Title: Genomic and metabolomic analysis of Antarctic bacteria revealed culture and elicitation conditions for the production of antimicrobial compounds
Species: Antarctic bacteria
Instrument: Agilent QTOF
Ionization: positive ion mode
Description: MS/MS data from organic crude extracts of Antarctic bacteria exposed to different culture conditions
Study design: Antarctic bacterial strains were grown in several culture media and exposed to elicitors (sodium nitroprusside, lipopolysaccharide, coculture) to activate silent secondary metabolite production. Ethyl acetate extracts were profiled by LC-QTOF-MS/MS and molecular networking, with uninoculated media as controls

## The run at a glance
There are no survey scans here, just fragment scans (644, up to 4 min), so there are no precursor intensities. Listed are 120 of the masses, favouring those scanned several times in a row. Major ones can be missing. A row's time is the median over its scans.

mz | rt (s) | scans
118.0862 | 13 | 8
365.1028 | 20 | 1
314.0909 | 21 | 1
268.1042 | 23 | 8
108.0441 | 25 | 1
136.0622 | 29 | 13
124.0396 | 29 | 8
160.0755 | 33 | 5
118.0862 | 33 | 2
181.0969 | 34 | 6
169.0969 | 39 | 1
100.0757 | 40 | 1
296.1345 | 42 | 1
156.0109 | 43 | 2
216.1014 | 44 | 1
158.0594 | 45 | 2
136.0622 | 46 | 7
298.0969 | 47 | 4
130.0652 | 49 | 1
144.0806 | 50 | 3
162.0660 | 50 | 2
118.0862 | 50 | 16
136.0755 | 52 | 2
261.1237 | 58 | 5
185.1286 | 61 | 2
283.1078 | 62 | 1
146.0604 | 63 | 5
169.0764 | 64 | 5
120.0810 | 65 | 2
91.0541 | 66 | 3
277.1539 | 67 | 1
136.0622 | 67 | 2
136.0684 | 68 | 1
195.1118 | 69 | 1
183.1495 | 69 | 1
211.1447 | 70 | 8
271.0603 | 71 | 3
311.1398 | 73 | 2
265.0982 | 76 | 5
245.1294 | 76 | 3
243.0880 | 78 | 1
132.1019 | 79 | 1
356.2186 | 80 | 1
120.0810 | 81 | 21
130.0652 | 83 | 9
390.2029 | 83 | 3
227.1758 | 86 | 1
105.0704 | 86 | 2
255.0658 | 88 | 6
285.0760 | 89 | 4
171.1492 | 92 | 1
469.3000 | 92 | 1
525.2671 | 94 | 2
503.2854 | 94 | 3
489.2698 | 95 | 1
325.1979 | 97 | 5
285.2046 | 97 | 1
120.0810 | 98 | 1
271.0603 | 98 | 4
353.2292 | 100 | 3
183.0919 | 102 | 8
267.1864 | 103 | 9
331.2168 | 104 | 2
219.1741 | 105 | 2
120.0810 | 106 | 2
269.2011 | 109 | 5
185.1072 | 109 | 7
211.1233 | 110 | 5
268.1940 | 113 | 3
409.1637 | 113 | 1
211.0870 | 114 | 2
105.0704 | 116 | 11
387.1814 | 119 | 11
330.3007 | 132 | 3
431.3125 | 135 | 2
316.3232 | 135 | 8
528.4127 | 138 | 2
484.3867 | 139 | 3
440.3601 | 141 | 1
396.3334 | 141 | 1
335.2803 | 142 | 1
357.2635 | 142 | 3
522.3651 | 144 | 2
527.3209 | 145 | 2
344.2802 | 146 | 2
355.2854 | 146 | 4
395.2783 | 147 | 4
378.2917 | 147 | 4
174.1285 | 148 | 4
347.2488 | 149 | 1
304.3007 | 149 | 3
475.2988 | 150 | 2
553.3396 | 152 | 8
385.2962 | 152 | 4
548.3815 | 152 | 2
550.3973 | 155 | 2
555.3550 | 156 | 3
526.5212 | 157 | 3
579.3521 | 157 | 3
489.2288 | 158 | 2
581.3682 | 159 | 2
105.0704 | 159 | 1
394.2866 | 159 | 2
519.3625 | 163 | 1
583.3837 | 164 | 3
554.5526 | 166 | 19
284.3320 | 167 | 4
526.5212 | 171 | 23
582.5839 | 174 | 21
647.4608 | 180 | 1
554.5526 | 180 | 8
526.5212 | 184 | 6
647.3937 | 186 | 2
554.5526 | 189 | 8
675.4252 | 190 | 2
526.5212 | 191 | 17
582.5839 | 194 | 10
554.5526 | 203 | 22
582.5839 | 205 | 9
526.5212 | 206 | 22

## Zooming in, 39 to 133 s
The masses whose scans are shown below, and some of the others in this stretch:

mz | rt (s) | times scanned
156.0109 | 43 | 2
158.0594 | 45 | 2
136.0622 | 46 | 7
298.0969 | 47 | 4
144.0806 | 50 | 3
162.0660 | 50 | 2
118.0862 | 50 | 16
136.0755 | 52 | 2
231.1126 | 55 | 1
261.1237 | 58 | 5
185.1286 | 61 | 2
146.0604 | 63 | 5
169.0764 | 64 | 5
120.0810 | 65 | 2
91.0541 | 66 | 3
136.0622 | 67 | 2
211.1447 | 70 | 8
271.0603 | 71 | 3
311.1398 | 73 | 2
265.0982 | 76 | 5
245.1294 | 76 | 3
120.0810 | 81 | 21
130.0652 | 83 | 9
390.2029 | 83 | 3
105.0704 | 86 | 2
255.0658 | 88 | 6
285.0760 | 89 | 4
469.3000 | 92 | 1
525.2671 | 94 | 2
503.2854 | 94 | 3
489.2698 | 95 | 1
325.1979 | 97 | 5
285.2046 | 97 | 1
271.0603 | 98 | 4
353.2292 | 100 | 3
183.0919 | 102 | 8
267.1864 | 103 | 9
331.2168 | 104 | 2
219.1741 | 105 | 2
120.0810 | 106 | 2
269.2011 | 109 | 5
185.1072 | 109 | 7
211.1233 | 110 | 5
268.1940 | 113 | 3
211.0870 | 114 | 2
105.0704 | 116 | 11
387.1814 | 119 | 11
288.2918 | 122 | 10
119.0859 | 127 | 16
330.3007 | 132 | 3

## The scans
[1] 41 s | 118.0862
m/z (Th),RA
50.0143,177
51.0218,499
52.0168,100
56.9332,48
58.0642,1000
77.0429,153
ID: The ion is C5H12NO2+.
Fragment ions:
  51.0218 C4H3+
  52.0168 C3H2N+
  58.0642 C3H8N+ loss of C2H4O2

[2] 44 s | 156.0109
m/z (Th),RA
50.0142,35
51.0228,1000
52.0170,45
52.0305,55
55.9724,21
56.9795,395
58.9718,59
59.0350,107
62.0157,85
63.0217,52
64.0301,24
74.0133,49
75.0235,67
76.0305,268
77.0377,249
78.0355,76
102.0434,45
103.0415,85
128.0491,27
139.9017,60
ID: Tentative composition C6H6NO2S+. A better scan would help confirm this.
Fragment ions:
  51.0228 C4H3+
  52.0170 C3H2N+
  56.9795 C2HS+ loss of C4H5NO2
  63.0217 C5H3+ loss of CH3NO2S
  77.0377 C6H5+ loss of HNO2S

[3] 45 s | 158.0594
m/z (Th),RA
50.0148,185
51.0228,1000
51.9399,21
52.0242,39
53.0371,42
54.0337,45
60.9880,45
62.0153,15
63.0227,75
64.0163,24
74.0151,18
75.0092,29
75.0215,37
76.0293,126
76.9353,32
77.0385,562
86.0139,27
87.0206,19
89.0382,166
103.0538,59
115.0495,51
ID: The ion is C10H8NO+.
Fragment ions:
  51.0228 C4H3+
  53.0371 C4H5+
  54.0337 C3H4N+
  63.0227 C5H3+ loss of C5H5NO
  77.0385 C6H5+ loss of C4H3NO
  89.0382 C7H5+ loss of C3H3NO
  103.0538 C8H7+ loss of C2HNO

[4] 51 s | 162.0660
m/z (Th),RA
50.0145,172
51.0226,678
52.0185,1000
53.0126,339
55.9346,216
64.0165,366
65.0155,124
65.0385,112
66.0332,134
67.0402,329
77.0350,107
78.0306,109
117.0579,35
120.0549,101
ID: Likely formula C8H7N3O ([M+H]+, ion C8H8N3O+).
Fragment ions:
  51.0226 C4H3+
  52.0185 C3H2N+
  53.0126 C2HN2+
  64.0165 C4H2N+ loss of C4H6N2O
  65.0385 C5H5+ loss of C3H3N3O
  66.0332 C4H4N+ loss of C4H4N2O
  120.0549 C6H6N3+ loss of C2H2O

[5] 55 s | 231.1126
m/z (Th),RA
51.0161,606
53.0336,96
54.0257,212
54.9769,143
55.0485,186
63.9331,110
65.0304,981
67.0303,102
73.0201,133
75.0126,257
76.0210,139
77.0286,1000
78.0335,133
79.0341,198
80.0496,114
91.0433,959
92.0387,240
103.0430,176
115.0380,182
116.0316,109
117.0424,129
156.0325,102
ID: By mass alone: 80.0496 C5H6N+, 67.0303 C3H3N2+.

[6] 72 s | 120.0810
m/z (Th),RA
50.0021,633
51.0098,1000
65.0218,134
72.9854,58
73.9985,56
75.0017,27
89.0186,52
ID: The ion is C8H10N+.
Fragment ions:
  50.0021 C3N+ loss of C5H10

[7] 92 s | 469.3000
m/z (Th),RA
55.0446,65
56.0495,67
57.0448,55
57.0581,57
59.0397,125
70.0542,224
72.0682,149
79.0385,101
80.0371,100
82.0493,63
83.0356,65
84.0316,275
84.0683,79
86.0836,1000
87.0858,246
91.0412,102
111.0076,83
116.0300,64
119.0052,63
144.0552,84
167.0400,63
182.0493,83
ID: By mass alone: 111.0076 C5H3O3+, 79.0385 C2H7O3+, 57.0448 C2H5N2+, 56.0495 C3H6N+.

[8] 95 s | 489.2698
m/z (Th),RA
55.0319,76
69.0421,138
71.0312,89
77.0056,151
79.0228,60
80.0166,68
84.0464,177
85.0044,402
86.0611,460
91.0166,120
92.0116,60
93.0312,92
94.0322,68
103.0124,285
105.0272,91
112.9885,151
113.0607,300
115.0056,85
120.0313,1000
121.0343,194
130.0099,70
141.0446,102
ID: By mass alone: 113.0607 C6H9O2+, 86.0611 C4H8NO+.

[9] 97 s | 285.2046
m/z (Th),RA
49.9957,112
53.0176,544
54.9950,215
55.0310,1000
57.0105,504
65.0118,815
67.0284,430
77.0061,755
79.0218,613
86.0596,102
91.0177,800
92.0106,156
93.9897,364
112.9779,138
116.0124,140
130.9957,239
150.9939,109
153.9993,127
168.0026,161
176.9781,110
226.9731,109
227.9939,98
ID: By mass alone: 67.0284 C3H3N2+.

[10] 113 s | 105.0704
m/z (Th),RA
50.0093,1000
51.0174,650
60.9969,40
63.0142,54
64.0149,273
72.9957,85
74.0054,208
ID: The ion is C8H9+. Some main peaks are unassigned, so the spectrum may be mixed.

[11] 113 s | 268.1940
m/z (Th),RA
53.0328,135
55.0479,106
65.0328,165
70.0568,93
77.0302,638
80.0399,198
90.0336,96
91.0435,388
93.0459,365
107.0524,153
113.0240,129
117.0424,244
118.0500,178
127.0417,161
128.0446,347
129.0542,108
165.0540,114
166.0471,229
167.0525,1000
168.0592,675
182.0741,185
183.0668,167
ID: By mass alone: 113.0240 C5H5O3+.

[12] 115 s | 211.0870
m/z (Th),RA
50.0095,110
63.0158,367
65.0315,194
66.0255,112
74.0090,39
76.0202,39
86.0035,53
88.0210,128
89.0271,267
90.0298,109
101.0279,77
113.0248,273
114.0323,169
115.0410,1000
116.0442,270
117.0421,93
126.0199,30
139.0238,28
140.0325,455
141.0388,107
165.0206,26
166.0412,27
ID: Tentative composition C13H11N2O+. A better scan would help confirm this. Some main peaks are unassigned, so the spectrum may be mixed.

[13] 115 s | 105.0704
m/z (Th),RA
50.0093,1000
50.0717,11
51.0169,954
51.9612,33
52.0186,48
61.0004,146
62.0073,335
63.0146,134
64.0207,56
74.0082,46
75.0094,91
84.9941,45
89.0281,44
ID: The ion is C8H9+. Some main peaks are unassigned, so the spectrum may be mixed.

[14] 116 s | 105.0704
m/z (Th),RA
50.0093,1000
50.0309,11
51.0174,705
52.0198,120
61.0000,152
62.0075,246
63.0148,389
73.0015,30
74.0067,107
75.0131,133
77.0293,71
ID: The ion is C8H9+. Some main peaks are unassigned, so the spectrum may be mixed.

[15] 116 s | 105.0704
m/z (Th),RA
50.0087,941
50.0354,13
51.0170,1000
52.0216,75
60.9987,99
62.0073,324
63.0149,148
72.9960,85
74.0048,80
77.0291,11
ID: The ion is C8H9+. Some main peaks are unassigned, so the spectrum may be mixed.

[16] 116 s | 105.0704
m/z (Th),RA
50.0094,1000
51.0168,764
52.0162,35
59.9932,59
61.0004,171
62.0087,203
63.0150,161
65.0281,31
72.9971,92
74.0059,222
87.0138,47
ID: The ion is C8H9+. Some main peaks are unassigned, so the spectrum may be mixed.

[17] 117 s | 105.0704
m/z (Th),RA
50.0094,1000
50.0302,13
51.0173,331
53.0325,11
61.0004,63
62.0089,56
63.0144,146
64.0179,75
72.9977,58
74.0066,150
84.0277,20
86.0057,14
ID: The ion is C8H9+. Some main peaks are unassigned, so the spectrum may be mixed.

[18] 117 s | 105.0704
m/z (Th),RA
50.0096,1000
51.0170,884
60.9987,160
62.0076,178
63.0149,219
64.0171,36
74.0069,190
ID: The ion is C8H9+. Some main peaks are unassigned, so the spectrum may be mixed.

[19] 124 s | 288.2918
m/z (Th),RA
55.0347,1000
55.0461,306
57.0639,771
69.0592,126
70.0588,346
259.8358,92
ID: Tentative composition C17H38NO2+. A better scan would help confirm this. Some main peaks are unassigned, so the spectrum may be mixed.

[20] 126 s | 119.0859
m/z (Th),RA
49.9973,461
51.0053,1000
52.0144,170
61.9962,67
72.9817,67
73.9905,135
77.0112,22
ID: The ion is C9H11+. A better scan would help confirm this. Some main peaks are unassigned, so the spectrum may be mixed.

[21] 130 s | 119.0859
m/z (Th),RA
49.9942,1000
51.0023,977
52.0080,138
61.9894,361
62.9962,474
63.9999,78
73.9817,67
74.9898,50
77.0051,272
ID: The ion is C9H11+. A better scan would help confirm this. Some main peaks are unassigned, so the spectrum may be mixed.

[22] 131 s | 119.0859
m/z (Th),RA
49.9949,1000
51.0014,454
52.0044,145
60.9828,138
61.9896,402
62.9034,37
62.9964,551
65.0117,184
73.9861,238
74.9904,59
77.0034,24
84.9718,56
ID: The ion is C9H11+. A better scan would help confirm this. Some main peaks are unassigned, so the spectrum may be mixed.

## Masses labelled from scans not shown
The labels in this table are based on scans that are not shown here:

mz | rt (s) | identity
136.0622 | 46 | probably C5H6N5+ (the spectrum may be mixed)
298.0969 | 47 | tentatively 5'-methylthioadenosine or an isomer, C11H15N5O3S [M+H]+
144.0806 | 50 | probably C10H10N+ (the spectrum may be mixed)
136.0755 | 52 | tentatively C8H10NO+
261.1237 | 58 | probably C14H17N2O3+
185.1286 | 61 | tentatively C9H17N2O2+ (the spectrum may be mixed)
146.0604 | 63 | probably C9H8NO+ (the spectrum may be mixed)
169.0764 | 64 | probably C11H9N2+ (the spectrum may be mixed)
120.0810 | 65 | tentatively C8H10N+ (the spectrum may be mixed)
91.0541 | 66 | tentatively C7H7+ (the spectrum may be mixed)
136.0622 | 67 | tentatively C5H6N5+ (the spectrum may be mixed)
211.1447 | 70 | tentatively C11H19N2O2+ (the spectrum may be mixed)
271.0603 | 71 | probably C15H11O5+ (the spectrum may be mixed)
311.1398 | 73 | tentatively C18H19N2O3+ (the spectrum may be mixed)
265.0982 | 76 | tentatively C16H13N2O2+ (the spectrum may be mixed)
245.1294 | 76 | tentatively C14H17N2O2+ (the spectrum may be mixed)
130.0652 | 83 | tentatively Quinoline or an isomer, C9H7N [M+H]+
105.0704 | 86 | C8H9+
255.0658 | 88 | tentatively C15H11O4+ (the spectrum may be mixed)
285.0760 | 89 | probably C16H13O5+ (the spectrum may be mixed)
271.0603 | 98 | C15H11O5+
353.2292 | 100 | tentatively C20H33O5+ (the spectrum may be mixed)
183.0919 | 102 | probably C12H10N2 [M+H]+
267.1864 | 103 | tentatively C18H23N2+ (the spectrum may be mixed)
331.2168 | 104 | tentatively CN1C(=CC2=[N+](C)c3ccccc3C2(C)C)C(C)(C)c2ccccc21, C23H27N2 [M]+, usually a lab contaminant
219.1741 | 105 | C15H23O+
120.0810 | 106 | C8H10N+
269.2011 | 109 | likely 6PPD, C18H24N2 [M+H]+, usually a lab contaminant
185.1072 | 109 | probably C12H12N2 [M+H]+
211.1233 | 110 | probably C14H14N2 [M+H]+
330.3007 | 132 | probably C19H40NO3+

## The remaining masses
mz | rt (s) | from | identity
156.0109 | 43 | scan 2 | tentatively C6H6NO2S+
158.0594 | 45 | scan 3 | C10H8NO+
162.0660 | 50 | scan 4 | probably C8H7N3O [M+H]+
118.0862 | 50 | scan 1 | C5H12NO2+
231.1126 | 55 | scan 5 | unlabelled
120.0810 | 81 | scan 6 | C8H10N+
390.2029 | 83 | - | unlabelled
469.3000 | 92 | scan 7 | unlabelled
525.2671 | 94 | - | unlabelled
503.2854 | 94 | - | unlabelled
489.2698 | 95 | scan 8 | unlabelled
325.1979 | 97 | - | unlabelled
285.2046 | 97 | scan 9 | unlabelled
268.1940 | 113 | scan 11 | unlabelled
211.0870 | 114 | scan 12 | tentatively C13H11N2O+ (the spectrum may be mixed)
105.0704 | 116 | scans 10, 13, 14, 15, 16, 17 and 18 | probably C8H9+ (the spectrum may be mixed)
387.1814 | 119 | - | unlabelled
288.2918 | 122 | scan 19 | tentatively C17H38NO2+ (the spectrum may be mixed)
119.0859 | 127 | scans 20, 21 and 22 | probably C9H11+ (the spectrum may be mixed)